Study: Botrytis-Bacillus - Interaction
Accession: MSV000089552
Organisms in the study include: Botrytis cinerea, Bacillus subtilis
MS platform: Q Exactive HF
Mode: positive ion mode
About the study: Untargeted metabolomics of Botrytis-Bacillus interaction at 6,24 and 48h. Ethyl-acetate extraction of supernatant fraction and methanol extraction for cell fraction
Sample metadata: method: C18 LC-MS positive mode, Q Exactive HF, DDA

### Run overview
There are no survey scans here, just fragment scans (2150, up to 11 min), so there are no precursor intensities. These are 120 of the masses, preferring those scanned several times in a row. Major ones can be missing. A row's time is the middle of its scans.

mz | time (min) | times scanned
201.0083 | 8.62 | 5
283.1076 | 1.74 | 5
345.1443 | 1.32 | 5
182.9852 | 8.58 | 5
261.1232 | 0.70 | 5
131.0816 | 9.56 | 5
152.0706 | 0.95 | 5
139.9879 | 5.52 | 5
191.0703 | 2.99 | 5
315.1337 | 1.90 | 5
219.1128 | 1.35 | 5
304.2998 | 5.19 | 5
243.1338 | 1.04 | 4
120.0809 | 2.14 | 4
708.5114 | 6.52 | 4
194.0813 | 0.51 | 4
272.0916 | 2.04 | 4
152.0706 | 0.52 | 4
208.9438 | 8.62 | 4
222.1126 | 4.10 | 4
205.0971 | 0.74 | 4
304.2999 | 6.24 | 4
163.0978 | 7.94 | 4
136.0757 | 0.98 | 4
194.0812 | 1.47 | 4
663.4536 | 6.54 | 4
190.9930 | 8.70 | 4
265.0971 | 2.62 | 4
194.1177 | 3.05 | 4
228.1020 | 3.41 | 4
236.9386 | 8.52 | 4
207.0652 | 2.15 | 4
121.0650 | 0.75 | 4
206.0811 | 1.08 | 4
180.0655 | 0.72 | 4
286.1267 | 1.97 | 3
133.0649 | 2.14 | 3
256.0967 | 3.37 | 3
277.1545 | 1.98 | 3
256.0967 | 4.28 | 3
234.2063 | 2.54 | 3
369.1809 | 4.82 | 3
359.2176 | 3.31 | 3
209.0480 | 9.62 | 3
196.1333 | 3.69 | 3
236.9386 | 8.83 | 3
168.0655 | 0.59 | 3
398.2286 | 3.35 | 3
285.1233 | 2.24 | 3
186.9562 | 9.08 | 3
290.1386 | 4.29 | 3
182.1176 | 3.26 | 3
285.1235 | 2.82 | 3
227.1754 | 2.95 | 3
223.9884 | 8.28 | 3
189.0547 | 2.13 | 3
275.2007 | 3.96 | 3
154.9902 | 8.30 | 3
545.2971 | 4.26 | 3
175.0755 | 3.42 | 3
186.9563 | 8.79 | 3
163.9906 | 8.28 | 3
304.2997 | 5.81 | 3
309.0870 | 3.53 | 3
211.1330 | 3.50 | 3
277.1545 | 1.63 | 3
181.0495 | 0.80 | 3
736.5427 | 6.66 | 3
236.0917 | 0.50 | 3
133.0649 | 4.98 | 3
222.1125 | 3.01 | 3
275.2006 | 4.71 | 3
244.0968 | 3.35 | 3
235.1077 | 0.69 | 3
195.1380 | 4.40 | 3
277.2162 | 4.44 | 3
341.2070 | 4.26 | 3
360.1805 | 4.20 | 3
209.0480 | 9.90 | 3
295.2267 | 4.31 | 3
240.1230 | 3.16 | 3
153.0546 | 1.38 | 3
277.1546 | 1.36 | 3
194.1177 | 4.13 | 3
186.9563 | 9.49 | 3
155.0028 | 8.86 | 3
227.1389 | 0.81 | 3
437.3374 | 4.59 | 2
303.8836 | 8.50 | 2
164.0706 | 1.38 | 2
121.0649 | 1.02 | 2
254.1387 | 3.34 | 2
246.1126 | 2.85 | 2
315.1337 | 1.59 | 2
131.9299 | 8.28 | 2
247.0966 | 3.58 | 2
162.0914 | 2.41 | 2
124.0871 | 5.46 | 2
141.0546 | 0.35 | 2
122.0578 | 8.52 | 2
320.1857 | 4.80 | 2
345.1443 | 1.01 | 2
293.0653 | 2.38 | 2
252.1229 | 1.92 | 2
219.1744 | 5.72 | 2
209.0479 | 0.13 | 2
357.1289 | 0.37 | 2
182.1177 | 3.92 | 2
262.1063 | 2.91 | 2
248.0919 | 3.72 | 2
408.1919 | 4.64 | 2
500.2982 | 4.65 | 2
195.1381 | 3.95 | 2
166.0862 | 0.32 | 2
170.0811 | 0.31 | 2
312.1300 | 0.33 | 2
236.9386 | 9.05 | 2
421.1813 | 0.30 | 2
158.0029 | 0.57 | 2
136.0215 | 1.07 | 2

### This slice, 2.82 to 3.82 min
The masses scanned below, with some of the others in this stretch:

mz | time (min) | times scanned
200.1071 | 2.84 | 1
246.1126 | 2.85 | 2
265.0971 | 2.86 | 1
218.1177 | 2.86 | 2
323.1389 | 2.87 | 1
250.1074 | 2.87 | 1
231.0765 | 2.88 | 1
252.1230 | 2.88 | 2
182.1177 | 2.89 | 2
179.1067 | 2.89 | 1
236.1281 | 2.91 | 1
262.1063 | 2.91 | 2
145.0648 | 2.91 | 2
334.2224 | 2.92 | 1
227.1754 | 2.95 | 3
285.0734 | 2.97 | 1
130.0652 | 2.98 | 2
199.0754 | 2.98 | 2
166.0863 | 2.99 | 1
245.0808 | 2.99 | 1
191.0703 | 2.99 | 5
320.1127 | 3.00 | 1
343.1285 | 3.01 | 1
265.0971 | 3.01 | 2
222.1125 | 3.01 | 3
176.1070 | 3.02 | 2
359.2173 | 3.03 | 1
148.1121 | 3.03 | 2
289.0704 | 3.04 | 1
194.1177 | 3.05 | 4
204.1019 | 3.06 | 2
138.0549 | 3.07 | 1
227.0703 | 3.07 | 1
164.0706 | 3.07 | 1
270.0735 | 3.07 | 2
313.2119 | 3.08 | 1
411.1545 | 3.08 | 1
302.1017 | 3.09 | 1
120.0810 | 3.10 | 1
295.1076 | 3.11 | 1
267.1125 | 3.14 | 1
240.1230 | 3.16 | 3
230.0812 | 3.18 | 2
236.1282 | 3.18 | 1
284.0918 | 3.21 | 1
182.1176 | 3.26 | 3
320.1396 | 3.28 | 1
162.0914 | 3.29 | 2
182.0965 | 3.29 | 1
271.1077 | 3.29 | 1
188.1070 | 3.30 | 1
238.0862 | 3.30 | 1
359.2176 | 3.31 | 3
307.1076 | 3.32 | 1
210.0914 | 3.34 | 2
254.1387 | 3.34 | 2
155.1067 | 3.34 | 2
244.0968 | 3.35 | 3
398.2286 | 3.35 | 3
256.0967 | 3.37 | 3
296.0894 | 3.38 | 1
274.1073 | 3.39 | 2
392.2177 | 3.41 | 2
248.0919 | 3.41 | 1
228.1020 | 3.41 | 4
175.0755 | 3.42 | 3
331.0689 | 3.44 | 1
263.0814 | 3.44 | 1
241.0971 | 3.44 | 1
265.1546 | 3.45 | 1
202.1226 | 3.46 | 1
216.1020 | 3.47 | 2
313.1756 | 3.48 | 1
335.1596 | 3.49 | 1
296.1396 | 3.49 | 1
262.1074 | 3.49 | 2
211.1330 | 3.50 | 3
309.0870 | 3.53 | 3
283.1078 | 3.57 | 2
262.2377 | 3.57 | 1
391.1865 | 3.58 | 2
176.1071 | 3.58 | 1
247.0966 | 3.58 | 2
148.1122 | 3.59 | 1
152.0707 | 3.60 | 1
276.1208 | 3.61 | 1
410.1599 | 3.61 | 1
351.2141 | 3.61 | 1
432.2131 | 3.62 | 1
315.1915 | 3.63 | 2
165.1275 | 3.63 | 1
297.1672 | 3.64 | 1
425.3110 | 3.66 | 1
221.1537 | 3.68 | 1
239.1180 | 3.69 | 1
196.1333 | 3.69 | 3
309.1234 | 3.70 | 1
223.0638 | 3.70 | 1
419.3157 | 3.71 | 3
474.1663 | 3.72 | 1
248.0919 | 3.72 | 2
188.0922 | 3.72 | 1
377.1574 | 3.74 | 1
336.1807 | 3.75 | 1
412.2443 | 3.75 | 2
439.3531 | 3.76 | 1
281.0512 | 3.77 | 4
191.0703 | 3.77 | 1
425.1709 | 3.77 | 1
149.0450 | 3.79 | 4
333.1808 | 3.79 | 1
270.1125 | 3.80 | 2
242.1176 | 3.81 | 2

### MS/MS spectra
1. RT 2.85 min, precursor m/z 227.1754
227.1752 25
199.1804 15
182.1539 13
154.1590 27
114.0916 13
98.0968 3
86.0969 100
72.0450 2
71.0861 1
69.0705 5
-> Composition C12H23N2O2+; not identified further. Class: Carboxylic acids and derivatives.
Annotated peaks:
  69.0705 C5H9+
  86.0969 C5H12N+
  114.0916 C6H12NO+
  154.1590 C10H20N+ (loss of C2H3NO2)
  182.1539 C11H20NO+ (loss of CH3NO)
  199.1804 C11H23N2O+ (loss of CO)
  227.1752 C12H23N2O2+ (precursor)

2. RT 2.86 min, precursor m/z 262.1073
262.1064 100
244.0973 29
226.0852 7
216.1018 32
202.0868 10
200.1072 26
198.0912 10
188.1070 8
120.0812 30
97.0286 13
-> C14H16NO4+; most likely C14H15NO4 as [M+H]+. No structure assigned.
Annotated peaks:
  97.0286 C5H5O2+
  120.0812 C8H10N+
  188.1070 C12H14NO+ (loss of C2H2O3)
  198.0912 C13H12NO+ (loss of CH2O2 + H2O)
  200.1072 C13H14NO+ (loss of CH2O3)
  202.0868 C12H12NO2+ (loss of C2H4O2)
  216.1018 C13H14NO2+ (loss of CH2O2)
  244.0973 C14H14NO3+ (loss of H2O)
  262.1064 C14H16NO4+ (precursor)

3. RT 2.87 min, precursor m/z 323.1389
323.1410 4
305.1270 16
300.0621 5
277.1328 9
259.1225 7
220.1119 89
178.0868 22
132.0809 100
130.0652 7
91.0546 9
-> C19H19N2O3+; most likely C19H18N2O3 as [M+H]+. No structure assigned.
Annotated peaks:
  91.0546 C7H7+
  130.0652 C9H8N+
  132.0809 C9H10N+
  178.0868 C10H12NO2+
  220.1119 C16H14N+
  323.1410 C19H19N2O3+ (precursor)
Possible structures for C19H18N2O3 [M+H]+ (probability):
  19% O=C(CNC(Cc1ccccc1)C(=O)O)c1c[nH]c2ccccc12 (in silico)
  81% other

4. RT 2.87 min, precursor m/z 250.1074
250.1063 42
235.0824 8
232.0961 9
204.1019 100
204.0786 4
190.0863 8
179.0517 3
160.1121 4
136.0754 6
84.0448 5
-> C13H16NO4+; most likely C13H15NO4 as [M+H]+. No structure assigned. Class: Carboxylic acids and derivatives.
Annotated peaks:
  84.0448 C4H6NO+
  136.0754 C8H10NO+
  190.0863 C11H12NO2+ (loss of C2H4O2)
  204.1019 C12H14NO2+ (loss of CH2O2)
  250.1063 C13H16NO4+ (precursor)

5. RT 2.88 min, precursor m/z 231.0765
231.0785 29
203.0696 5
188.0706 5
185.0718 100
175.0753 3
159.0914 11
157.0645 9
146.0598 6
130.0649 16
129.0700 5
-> Composition C12H11N2O3+; not identified further.
Annotated peaks:
  129.0700 C10H9+
  130.0649 C9H8N+
  146.0598 C9H8NO+ (loss of C3H3NO2)
  157.0645 C11H9O+ (loss of CH2N2O2)
  159.0914 C10H11N2+ (loss of C2O3)
  185.0718 C11H9N2O+ (loss of CH2O2)
  188.0706 C11H10NO2+ (loss of HNCO)
  231.0785 C12H11N2O3+ (precursor)

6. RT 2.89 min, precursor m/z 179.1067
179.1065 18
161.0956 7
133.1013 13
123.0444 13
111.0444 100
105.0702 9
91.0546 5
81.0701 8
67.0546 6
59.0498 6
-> Composition C11H15O2+; not identified further.
Annotated peaks:
  59.0498 C3H7O+
  67.0546 C5H7+
  81.0701 C6H9+ (loss of C5H6O2)
  91.0546 C7H7+ (loss of C4H8O2)
  105.0702 C8H9+ (loss of C3H6O2)
  111.0444 C6H7O2+ (loss of C5H8)
  123.0444 C7H7O2+ (loss of C4H8)
  133.1013 C10H13+ (loss of CH2O2)
  161.0956 C11H13O+ (loss of H2O)
  179.1065 C11H15O2+ (precursor)

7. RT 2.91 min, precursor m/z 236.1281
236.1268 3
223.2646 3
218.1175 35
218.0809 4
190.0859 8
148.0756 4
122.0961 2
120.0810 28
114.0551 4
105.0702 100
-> C13H18NO3+; most likely C13H17NO3 as [M+H]+. No structure assigned.
Annotated peaks:
  105.0702 C8H9+
  120.0810 C8H10N+
  190.0859 C11H12NO2+ (loss of C2H6O)
  218.1175 C13H16NO2+ (loss of H2O)
  236.1268 C13H18NO3+ (precursor)

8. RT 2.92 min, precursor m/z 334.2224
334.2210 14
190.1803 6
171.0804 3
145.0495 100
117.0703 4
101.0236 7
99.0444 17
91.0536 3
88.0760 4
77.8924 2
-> Composition C16H32NO6+; not identified further.
Annotated peaks:
  88.0760 C4H10NO+
  99.0444 C5H7O2+
  101.0236 C4H5O3+
  117.0703 C9H9+
  145.0495 C6H9O4+
  190.1803 C10H24NO2+
  334.2210 C16H32NO6+ (precursor)

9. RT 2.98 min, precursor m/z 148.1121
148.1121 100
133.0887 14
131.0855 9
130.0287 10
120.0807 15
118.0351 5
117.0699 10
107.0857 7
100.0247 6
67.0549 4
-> Composition C10H14N+; not identified further.
Annotated peaks:
  67.0549 C5H7+ (loss of C5H7N)
  107.0857 C8H11+ (loss of C2H3N)
  117.0699 C9H9+ (loss of CH5N)
  120.0807 C8H10N+ (loss of C2H4)
  131.0855 C10H11+ (loss of NH3)
  148.1121 C10H14N+ (precursor)

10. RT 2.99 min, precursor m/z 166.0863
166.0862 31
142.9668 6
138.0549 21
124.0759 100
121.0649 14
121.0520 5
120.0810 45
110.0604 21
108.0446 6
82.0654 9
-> C9H12NO2+; most likely C9H11NO2 as [M+H]+. No structure assigned.
Annotated peaks:
  82.0654 C5H8N+ (loss of C4H4O2)
  108.0446 C6H6NO+ (loss of C3H6O)
  110.0604 C6H8NO+ (loss of C3H4O)
  120.0810 C8H10N+ (loss of CH2O2)
  121.0649 C8H9O+ (loss of CH3NO)
  124.0759 C7H10NO+ (loss of C2H2O)
  138.0549 C7H8NO2+ (loss of C2H4)
  166.0862 C9H12NO2+ (precursor)

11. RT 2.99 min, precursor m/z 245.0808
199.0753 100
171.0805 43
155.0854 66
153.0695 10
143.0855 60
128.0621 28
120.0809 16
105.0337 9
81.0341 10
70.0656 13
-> Formula C14H12O4 ([M+H]+), rings plus double bonds: 9. No structure assigned.
Annotated peaks:
  81.0341 C5H5O+
  105.0337 C7H5O+
  128.0621 C10H8+•
  143.0855 C11H11+
  153.0695 C12H9+ (loss of C2H4O4)
  155.0854 C12H11+ (loss of C2H2O4)
  171.0805 C12H11O+ (loss of C2H2O3)
  199.0753 C13H11O2+ (loss of CH2O2)

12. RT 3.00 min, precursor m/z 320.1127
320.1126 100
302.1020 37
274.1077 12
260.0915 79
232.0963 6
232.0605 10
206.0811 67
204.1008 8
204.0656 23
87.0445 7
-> C16H18NO6+; most likely C16H17NO6 as [M+H]+. No structure assigned.
Annotated peaks:
  87.0445 C4H7O2+
  204.0656 C11H10NO3+
  206.0811 C11H12NO3+
  232.0605 C12H10NO4+ (loss of C4H8O2)
  260.0915 C14H14NO4+ (loss of C2H4O2)
  274.1077 C15H16NO4+ (loss of CH2O2)
  302.1020 C16H16NO5+ (loss of H2O)
  320.1126 C16H18NO6+ (precursor)

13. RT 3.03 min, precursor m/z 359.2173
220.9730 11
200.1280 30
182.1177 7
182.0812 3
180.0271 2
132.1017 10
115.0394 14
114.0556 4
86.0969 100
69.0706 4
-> C17H31N2O6+; most likely C17H30N2O6 as [M+H]+. No structure assigned. Class: Carboxylic acids and derivatives.
Annotated peaks:
  86.0969 C5H12N+
  114.0556 C5H8NO2+
  115.0394 C5H7O3+
  132.1017 C6H14NO2+
  182.1177 C10H16NO2+
  200.1280 C10H18NO3+
Possible structures for C17H30N2O6 [M+H]+ (probability):
  12% CCC(C)C(NC(=O)C(NC(=O)CCCC(=O)O)C(C)CC)C(=O)O (in silico)
  88% other

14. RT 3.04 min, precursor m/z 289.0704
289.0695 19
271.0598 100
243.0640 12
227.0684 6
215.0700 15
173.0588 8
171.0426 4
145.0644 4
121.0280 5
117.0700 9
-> C15H13O6+; most likely C15H12O6 as [M+H]+. No structure assigned.
Annotated peaks:
  117.0700 C9H9+
  121.0280 C7H5O2+
  215.0700 C13H11O3+ (loss of C2H2O3)
  271.0598 C15H11O5+ (loss of H2O)
  289.0695 C15H13O6+ (precursor)

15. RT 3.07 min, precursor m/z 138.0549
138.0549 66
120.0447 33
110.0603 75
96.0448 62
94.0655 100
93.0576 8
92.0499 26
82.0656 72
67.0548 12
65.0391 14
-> Composition C7H8NO2+; not identified further. Class: Pyridines and derivatives.
Annotated peaks:
  65.0391 C5H5+ (loss of C2H3NO2)
  67.0548 C5H7+ (loss of C2HNO2)
  82.0656 C5H8N+ (loss of C2O2)
  92.0499 C6H6N+ (loss of CH2O2)
  94.0655 C6H8N+ (loss of CO2)
  96.0448 C5H6NO+ (loss of C2H2O)
  110.0603 C6H8NO+ (loss of CO)
  120.0447 C7H6NO+ (loss of H2O)
  138.0549 C7H8NO2+ (precursor)

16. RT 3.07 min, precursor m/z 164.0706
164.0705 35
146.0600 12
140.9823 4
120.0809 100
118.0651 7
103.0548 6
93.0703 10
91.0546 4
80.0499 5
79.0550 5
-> C9H10NO2+; most likely C9H9NO2 as [M+H]+. No structure assigned.
Annotated peaks:
  79.0550 C6H7+ (loss of C3H3NO2)
  80.0499 C5H6N+ (loss of C4H4O2)
  93.0703 C7H9+ (loss of C2HNO2)
  103.0548 C8H7+ (loss of CH3NO2)
  118.0651 C8H8N+ (loss of CH2O2)
  120.0809 C8H10N+ (loss of CO2)
  146.0600 C9H8NO+ (loss of H2O)
  164.0705 C9H10NO2+ (precursor)

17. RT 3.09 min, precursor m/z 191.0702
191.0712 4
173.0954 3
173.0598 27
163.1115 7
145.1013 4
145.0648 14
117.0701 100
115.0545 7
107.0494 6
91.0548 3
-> Composition C11H11O3+; not identified further.
Annotated peaks:
  107.0494 C7H7O+ (loss of C4H4O2)
  115.0545 C9H7+ (loss of C2H4O3)
  117.0701 C9H9+ (loss of C2H2O3)
  145.0648 C10H9O+ (loss of CH2O2)
  173.0598 C11H9O2+ (loss of H2O)
  191.0712 C11H11O3+ (precursor)

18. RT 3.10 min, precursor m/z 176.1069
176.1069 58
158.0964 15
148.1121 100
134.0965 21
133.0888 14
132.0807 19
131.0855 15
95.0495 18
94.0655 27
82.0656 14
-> Composition C11H14NO+; not identified further.
Annotated peaks:
  82.0656 C5H8N+ (loss of C6H6O)
  94.0655 C6H8N+ (loss of C5H6O)
  95.0495 C6H7O+ (loss of C5H7N)
  131.0855 C10H11+ (loss of CH3NO)
  132.0807 C9H10N+ (loss of C2H4O)
  134.0965 C9H12N+ (loss of C2H2O)
  148.1121 C10H14N+ (loss of CO)
  158.0964 C11H12N+ (loss of H2O)
  176.1069 C11H14NO+ (precursor)

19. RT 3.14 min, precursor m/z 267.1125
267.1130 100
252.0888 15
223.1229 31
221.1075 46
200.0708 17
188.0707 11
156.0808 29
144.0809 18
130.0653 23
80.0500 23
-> C16H15N2O2+; most likely C16H14N2O2 as [M+H]+. No structure assigned.
Annotated peaks:
  80.0500 C5H6N+
  130.0653 C9H8N+
  144.0809 C10H10N+
  156.0808 C11H10N+
  188.0707 C11H10NO2+ (loss of C5H5N)
  200.0708 C12H10NO2+ (loss of C4H5N)
  221.1075 C15H13N2+ (loss of CH2O2)
  223.1229 C15H15N2+ (loss of CO2)
  267.1130 C16H15N2O2+ (precursor)
Possible structures for C16H14N2O2 [M+H]+ (probability):
  13% O=C(O)C1Cc2c([nH]c3ccccc23)C2C=CC=CN12 (in silico)
  87% other

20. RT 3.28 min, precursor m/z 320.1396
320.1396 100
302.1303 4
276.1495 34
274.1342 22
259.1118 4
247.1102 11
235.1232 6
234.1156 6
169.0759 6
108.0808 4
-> C19H18N3O2+; most likely C19H17N3O2 as [M+H]+. No structure assigned.
Annotated peaks:
  108.0808 C7H10N+
  169.0759 C11H9N2+
  234.1156 C16H14N2+•
  235.1232 C16H15N2+ (loss of C3H3NO2)
  247.1102 C16H13N3+•
  274.1342 C18H16N3+ (loss of CH2O2)
  276.1495 C18H18N3+ (loss of CO2)
  302.1303 C19H16N3O+ (loss of H2O)
  320.1396 C19H18N3O2+ (precursor)

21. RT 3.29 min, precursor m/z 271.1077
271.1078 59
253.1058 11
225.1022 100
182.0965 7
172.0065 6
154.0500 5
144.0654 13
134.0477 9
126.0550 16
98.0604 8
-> Composition C15H15N2O3+; not identified further.
Annotated peaks:
  98.0604 C5H8NO+
  126.0550 C6H8NO2+
  144.0654 C6H10NO3+
  154.0500 C7H8NO3+
  182.0965 C13H12N+ (loss of C2H3NO3)
  225.1022 C14H13N2O+ (loss of CH2O2)
  271.1078 C15H15N2O3+ (precursor)
Possible structures for C15H14N2O3 [M+H]+ (probability):
  10% 3-phenyl-2-(pyridine-4-carbonylamino)propanoic acid, O=C(NC(Cc1ccccc1)C(=O)O)c1ccncc1
  5% 3-phenyl-2-(pyridine-3-carbonylamino)propanoic acid, O=C(NC(Cc1ccccc1)C(=O)O)c1cccnc1
  85% other

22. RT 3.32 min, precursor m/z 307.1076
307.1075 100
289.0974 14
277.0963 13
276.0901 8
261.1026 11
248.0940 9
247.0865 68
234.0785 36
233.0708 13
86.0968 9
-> C18H15N2O3+; most likely C18H14N2O3 as [M+H]+. No structure assigned.
Annotated peaks:
  233.0708 C15H9N2O+ (loss of C3H6O2)
  234.0785 C15H10N2O+•
  247.0865 C16H11N2O+ (loss of C2H4O2)
  248.0940 C16H12N2O+•
  261.1026 C17H13N2O+ (loss of CH2O2)
  276.0901 C17H12N2O2+•
  289.0974 C18H13N2O2+ (loss of H2O)
  307.1075 C18H15N2O3+ (precursor)

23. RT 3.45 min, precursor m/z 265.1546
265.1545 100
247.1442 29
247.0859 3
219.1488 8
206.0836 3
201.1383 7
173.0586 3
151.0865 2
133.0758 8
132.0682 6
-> C14H21N2O3+; most likely C14H20N2O3 as [M+H]+. No structure assigned.
Annotated peaks:
  132.0682 C8H8N2+•
  133.0758 C8H9N2+
  151.0865 C8H11N2O+
  201.1383 C13H17N2+ (loss of CH2O2 + H2O)
  219.1488 C13H19N2O+ (loss of CH2O2)
  247.1442 C14H19N2O2+ (loss of H2O)
  265.1545 C14H21N2O3+ (precursor)

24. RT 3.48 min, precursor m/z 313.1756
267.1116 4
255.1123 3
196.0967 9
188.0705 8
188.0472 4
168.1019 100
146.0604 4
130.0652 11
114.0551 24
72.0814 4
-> C15H25N2O5+; most likely C15H24N2O5 as [M+H]+. No structure assigned. Class: Carboxylic acids and derivatives.
Annotated peaks:
  72.0814 C4H10N+
  114.0551 C5H8NO2+
  130.0652 C9H8N+
  168.1019 C9H14NO2+
  196.0967 C10H14NO3+

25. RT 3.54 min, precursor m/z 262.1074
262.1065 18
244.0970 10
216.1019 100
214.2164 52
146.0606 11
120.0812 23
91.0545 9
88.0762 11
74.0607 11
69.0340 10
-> C14H16NO4+; most likely C14H15NO4 as [M+H]+. No structure assigned. Class: Carboxylic acids and derivatives.
Annotated peaks:
  69.0340 C4H5O+
  74.0607 C3H8NO+
  88.0762 C4H10NO+
  91.0545 C7H7+
  120.0812 C8H10N+
  146.0606 C9H8NO+
  216.1019 C13H14NO2+ (loss of CH2O2)
  244.0970 C14H14NO3+ (loss of H2O)
  262.1065 C14H16NO4+ (precursor)

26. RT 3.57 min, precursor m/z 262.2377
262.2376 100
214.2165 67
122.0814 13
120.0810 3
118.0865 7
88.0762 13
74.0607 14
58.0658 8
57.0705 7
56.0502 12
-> Composition C14H32NO3+; not identified further.
Annotated peaks:
  56.0502 C3H6N+
  57.0705 C4H9+
  58.0658 C3H8N+
  74.0607 C3H8NO+
  88.0762 C4H10NO+
  118.0865 C5H12NO2+
  122.0814 C4H12NO3+
  214.2165 C13H28NO+ (loss of CH4O2)
  262.2376 C14H32NO3+ (precursor)

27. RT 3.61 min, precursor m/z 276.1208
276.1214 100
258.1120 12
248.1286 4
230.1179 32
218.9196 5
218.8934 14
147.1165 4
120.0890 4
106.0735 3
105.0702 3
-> Composition C13H19NNaO4+; not identified further. Another ion of the same compound would help confirm this.

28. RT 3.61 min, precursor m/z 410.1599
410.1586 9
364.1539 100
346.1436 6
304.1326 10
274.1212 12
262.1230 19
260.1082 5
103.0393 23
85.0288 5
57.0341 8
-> Ion formula probably C23H24NO6+.

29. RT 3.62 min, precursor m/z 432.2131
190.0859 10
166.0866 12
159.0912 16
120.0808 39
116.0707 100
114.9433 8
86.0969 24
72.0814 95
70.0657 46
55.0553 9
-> Ion formula probably C22H30N3O6+.
Annotated peaks:
  55.0553 C4H7+
  70.0657 C4H8N+
  72.0814 C4H10N+
  86.0969 C5H12N+
  116.0707 C5H10NO2+
  120.0808 C8H10N+
  159.0912 C10H11N2+
  166.0866 C9H12NO2+
  190.0859 C11H12NO2+

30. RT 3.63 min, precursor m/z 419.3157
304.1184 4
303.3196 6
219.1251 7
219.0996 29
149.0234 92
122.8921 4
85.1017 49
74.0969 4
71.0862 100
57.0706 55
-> C26H43O4+; most likely C26H42O4 as [M+H]+. No structure assigned. Class: Benzene and substituted derivatives.
Annotated peaks:
  57.0706 C4H9+
  71.0862 C5H11+
  85.1017 C6H13+
  149.0234 C8H5O3+

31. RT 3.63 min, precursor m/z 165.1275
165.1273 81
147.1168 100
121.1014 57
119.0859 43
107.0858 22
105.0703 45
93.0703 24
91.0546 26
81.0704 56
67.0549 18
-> C11H17O+; most likely C11H16O as [M+H]+. No structure assigned. Class: Organooxygen compounds.
Annotated peaks:
  67.0549 C5H7+ (loss of C6H10O)
  81.0704 C6H9+ (loss of C5H8O)
  91.0546 C7H7+ (loss of C4H10O)
  93.0703 C7H9+ (loss of C4H8O)
  105.0703 C8H9+ (loss of C3H8O)
  107.0858 C8H11+ (loss of C3H6O)
  119.0859 C9H11+ (loss of C2H6O)
  121.1014 C9H13+ (loss of C2H4O)
  147.1168 C11H15+ (loss of H2O)
  165.1273 C11H17O+ (precursor)
Possible structures for C11H16O [M+H]+ (probability):
  10% bicyclo[5.3.1]undec-7-en-2-one, O=C1CCCCC2=CCCC1C2
  90% other

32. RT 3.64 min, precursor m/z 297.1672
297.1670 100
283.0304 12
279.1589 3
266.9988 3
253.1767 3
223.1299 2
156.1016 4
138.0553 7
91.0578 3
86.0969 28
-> Small ions: 86.0969 C5H12N+. No confident formula. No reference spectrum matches.

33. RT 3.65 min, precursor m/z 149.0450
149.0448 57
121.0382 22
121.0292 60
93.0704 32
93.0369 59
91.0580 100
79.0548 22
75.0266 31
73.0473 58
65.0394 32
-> Ion formula probably C5H9O5+. This scan alone may not settle the call. Much of the strong signal is not assigned to this ion.

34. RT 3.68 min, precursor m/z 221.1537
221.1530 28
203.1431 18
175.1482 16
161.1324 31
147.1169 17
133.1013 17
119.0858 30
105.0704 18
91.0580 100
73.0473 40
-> Composition C14H21O2+; not identified further.
Annotated peaks:
  105.0704 C8H9+
  119.0858 C9H11+
  133.1013 C10H13+ (loss of C4H8O2)
  147.1169 C11H15+ (loss of C3H6O2)
  161.1324 C12H17+ (loss of C2H4O2)
  175.1482 C13H19+ (loss of CH2O2)
  203.1431 C14H19O+ (loss of H2O)
  221.1530 C14H21O2+ (precursor)

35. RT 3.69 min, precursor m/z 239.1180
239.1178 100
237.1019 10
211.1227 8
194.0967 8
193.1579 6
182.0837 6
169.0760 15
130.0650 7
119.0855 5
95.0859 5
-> C15H15N2O+; most likely C15H14N2O as [M+H]+. No structure assigned.
Annotated peaks:
  95.0859 C7H11+
  119.0855 C9H11+
  130.0650 C9H8N+
  169.0760 C11H9N2+ (loss of C4H6O)
  182.0837 C12H10N2+•
  194.0967 C14H12N+ (loss of CH3NO)
  211.1227 C14H15N2+ (loss of CO)
  239.1178 C15H15N2O+ (precursor)

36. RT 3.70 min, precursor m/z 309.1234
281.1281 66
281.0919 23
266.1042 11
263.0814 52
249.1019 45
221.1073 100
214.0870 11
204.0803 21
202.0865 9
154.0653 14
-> C18H17N2O3+; most likely C18H16N2O3 as [M+H]+. No structure assigned.
Annotated peaks:
  154.0653 C11H8N+
  202.0865 C12H12NO2+
  204.0803 C15H10N+
  214.0870 C13H12NO2+ (loss of C5H5NO)
  221.1073 C15H13N2+ (loss of C3H4O3)
  249.1019 C16H13N2O+ (loss of C2H4O2)
  263.0814 C16H11N2O2+ (loss of C2H6O)
  281.0919 C16H13N2O3+ (loss of C2H4)
  281.1281 C17H17N2O2+ (loss of CO)

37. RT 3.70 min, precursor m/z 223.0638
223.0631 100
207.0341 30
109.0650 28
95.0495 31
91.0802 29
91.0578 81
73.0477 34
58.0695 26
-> Reads as siloxane background ion. This scan alone may not settle the call.

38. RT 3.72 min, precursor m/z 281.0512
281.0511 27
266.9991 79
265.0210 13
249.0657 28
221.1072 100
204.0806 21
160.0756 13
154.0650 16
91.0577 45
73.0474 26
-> Reads as siloxane background ion.

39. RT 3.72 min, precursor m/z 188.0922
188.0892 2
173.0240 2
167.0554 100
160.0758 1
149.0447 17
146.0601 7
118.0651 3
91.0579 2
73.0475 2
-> Reads as siloxane background ion.

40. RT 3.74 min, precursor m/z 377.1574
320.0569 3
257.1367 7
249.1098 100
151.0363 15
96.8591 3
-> Ion formula probably C18H26NaO7+.
Annotated peaks:
  151.0363 C6H8NaO3+
  249.1098 C12H18NaO4+
  257.1367 C11H22NaO5+

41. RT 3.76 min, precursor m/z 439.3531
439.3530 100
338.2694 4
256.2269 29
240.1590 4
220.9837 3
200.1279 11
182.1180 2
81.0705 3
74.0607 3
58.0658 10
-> [M+H]+ of C25H46N2O4; best candidate, uncertain: CC1(C)CC2(CC(C)(C)N1)OC1(CCCCCCCCCCC1)N(CC(O)CO)C2=O. Class: Azaspirodecane derivatives.
Annotated peaks:
  58.0658 C3H8N+
  74.0607 C3H8NO+
  81.0705 C6H9+
  182.1180 C10H16NO2+
  200.1279 C10H18NO3+
  240.1590 C13H22NO3+
  256.2269 C15H30NO2+
  338.2694 C20H36NO3+
  439.3530 C25H47N2O4+ (precursor)
Possible structures for C25H46N2O4 [M+H]+ (probability):
  62% CC1(C)CC2(CC(C)(C)N1)OC1(CCCCCCCCCCC1)N(CC(O)CO)C2=O
  38% other

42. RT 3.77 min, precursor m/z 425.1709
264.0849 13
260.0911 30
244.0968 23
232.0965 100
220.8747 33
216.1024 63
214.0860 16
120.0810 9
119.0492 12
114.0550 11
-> C23H25N2O6+; most likely C23H24N2O6 as [M+H]+. No structure assigned. Class: Carboxylic acids and derivatives.
Annotated peaks:
  114.0550 C5H8NO2+
  119.0492 C8H7O+
  120.0810 C8H10N+
  214.0860 C13H12NO2+
  216.1024 C13H14NO2+
  232.0965 C13H14NO3+
  244.0968 C14H14NO3+

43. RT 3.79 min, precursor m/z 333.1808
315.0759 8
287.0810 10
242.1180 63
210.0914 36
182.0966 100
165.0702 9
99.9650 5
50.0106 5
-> Ion formula probably C18H25N2O4+.
Annotated peaks:
  165.0702 C13H9+
  182.0966 C13H12N+
  242.1180 C15H16NO2+ (loss of C3H9NO2)

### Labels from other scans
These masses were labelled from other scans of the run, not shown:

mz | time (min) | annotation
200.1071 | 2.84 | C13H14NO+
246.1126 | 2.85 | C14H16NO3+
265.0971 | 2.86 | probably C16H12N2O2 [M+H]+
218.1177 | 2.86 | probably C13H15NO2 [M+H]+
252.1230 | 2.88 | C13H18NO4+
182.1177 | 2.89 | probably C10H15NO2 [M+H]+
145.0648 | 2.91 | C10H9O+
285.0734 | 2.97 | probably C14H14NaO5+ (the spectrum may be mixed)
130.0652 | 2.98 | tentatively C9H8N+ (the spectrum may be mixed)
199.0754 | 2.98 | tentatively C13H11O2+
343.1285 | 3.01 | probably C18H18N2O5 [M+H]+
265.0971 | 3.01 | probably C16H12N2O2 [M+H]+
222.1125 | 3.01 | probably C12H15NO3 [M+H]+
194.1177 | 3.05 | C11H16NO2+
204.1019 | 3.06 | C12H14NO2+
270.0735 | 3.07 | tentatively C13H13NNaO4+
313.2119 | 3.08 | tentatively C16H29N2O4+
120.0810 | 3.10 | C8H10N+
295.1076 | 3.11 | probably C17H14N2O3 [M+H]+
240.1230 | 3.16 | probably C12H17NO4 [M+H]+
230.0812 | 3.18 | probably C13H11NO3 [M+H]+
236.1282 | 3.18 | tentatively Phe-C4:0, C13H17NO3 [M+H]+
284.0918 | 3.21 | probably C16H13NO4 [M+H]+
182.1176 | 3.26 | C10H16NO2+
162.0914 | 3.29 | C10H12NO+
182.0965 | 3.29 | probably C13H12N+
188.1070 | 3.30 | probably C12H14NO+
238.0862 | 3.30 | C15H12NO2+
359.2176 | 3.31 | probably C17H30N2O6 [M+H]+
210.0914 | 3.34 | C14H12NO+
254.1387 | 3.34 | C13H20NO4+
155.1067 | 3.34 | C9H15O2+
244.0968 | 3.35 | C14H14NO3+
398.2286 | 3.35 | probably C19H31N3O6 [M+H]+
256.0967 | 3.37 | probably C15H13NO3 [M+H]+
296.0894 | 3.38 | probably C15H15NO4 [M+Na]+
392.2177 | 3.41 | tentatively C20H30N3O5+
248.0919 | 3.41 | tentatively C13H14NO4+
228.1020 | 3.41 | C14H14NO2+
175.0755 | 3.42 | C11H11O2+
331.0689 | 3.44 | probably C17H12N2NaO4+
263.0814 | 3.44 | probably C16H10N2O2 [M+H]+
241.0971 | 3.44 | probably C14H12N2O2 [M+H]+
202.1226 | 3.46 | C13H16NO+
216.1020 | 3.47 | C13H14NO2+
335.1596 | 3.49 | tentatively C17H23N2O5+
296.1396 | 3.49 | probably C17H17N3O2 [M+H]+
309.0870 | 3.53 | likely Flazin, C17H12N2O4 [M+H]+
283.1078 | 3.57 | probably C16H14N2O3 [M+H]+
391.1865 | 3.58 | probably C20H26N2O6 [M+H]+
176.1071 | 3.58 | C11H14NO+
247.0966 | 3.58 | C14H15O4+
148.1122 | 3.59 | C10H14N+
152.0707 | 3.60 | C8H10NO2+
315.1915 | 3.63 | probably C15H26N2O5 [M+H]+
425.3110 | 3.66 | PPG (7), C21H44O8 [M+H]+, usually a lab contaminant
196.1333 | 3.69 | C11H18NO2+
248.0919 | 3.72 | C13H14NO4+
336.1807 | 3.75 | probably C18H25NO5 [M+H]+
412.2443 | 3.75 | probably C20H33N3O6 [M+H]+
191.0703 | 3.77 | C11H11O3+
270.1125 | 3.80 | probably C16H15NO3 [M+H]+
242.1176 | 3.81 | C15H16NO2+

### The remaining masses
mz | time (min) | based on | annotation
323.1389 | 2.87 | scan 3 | probably C19H18N2O3 [M+H]+
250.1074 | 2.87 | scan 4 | probably C13H15NO4 [M+H]+
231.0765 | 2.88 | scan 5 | C12H11N2O3+
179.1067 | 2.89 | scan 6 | C11H15O2+
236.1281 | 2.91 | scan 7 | probably C13H17NO3 [M+H]+
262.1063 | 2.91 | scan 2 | probably C14H15NO4 [M+H]+
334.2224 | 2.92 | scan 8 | C16H32NO6+
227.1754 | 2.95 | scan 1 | C12H23N2O2+
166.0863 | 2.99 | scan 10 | probably C9H11NO2 [M+H]+
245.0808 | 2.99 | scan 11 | probably C14H12O4 [M+H]+
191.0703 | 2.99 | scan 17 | C11H11O3+
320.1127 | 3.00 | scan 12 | probably C16H17NO6 [M+H]+
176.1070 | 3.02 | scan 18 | C11H14NO+
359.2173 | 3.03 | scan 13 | probably C17H30N2O6 [M+H]+
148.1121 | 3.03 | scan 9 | C10H14N+
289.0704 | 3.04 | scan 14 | probably C15H12O6 [M+H]+
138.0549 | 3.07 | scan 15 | C7H8NO2+
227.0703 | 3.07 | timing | probably [M+H-H2O]+ of the molecule that gives 245.0808 (C14H12O4)
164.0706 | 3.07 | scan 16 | probably C9H9NO2 [M+H]+
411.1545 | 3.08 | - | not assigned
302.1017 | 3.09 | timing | probably [M+H-H2O]+ of the molecule that gives 320.1127 (C16H17NO6)
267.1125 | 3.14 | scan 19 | probably C16H14N2O2 [M+H]+
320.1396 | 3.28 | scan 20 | probably C19H17N3O2 [M+H]+
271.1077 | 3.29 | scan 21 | C15H15N2O3+
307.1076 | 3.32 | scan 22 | probably C18H14N2O3 [M+H]+
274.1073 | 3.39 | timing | probably [M+H]+ of the molecule that gives 296.0894 (C15H15NO4)
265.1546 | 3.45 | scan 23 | probably C14H20N2O3 [M+H]+
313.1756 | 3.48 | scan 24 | probably C15H24N2O5 [M+H]+
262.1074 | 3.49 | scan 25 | probably C14H15NO4 [M+H]+
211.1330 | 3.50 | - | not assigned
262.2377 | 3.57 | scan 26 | C14H32NO3+
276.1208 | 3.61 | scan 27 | probably C13H19NNaO4+
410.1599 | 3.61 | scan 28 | tentatively C23H24NO6+
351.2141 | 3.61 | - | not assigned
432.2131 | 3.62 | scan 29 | tentatively C22H30N3O6+
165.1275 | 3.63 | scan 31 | probably C11H16O [M+H]+
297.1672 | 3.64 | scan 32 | not assigned
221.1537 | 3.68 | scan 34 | C14H21O2+
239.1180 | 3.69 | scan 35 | probably C15H14N2O [M+H]+
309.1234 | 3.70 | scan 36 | probably C18H16N2O3 [M+H]+
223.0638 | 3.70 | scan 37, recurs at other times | probably a siloxane background ion (perhaps background, or a peak's tail)
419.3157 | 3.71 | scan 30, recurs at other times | probably C26H42O4 [M+H]+ (perhaps background, or a peak's tail)
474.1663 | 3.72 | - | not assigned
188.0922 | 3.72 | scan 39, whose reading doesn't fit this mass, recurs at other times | not assigned (perhaps background, or a peak's tail)
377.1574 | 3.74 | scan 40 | tentatively C18H26NaO7+
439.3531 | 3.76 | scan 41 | tentatively CC1(C)CC2(CC(C)(C)N1)OC1(CCCCCCCCCCC1)N(CC(O)CO)C2=O, C25H46N2O4 [M+H]+, usually a lab contaminant
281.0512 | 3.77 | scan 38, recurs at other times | probably a siloxane background ion (perhaps background, or a peak's tail)
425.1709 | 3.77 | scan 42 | probably C23H24N2O6 [M+H]+
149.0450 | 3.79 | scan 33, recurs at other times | tentatively C5H9O5+ (the spectrum may be mixed) (perhaps background, or a peak's tail)
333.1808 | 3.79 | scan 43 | tentatively C18H25N2O4+

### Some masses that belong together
- At 2.99 min, 2 masses probably come from one molecule, C14H12O4: 245.0808 [M+H]+ and 227.0703 [M+H-H2O]+.
- At 3.00 min, 2 masses probably come from one molecule, C16H17NO6: 320.1127 [M+H]+ and 302.1017 [M+H-H2O]+.
- At 3.38 min, 2 masses probably come from one molecule, C15H15NO4: 296.0894 [M+Na]+ and 274.1073 [M+H]+.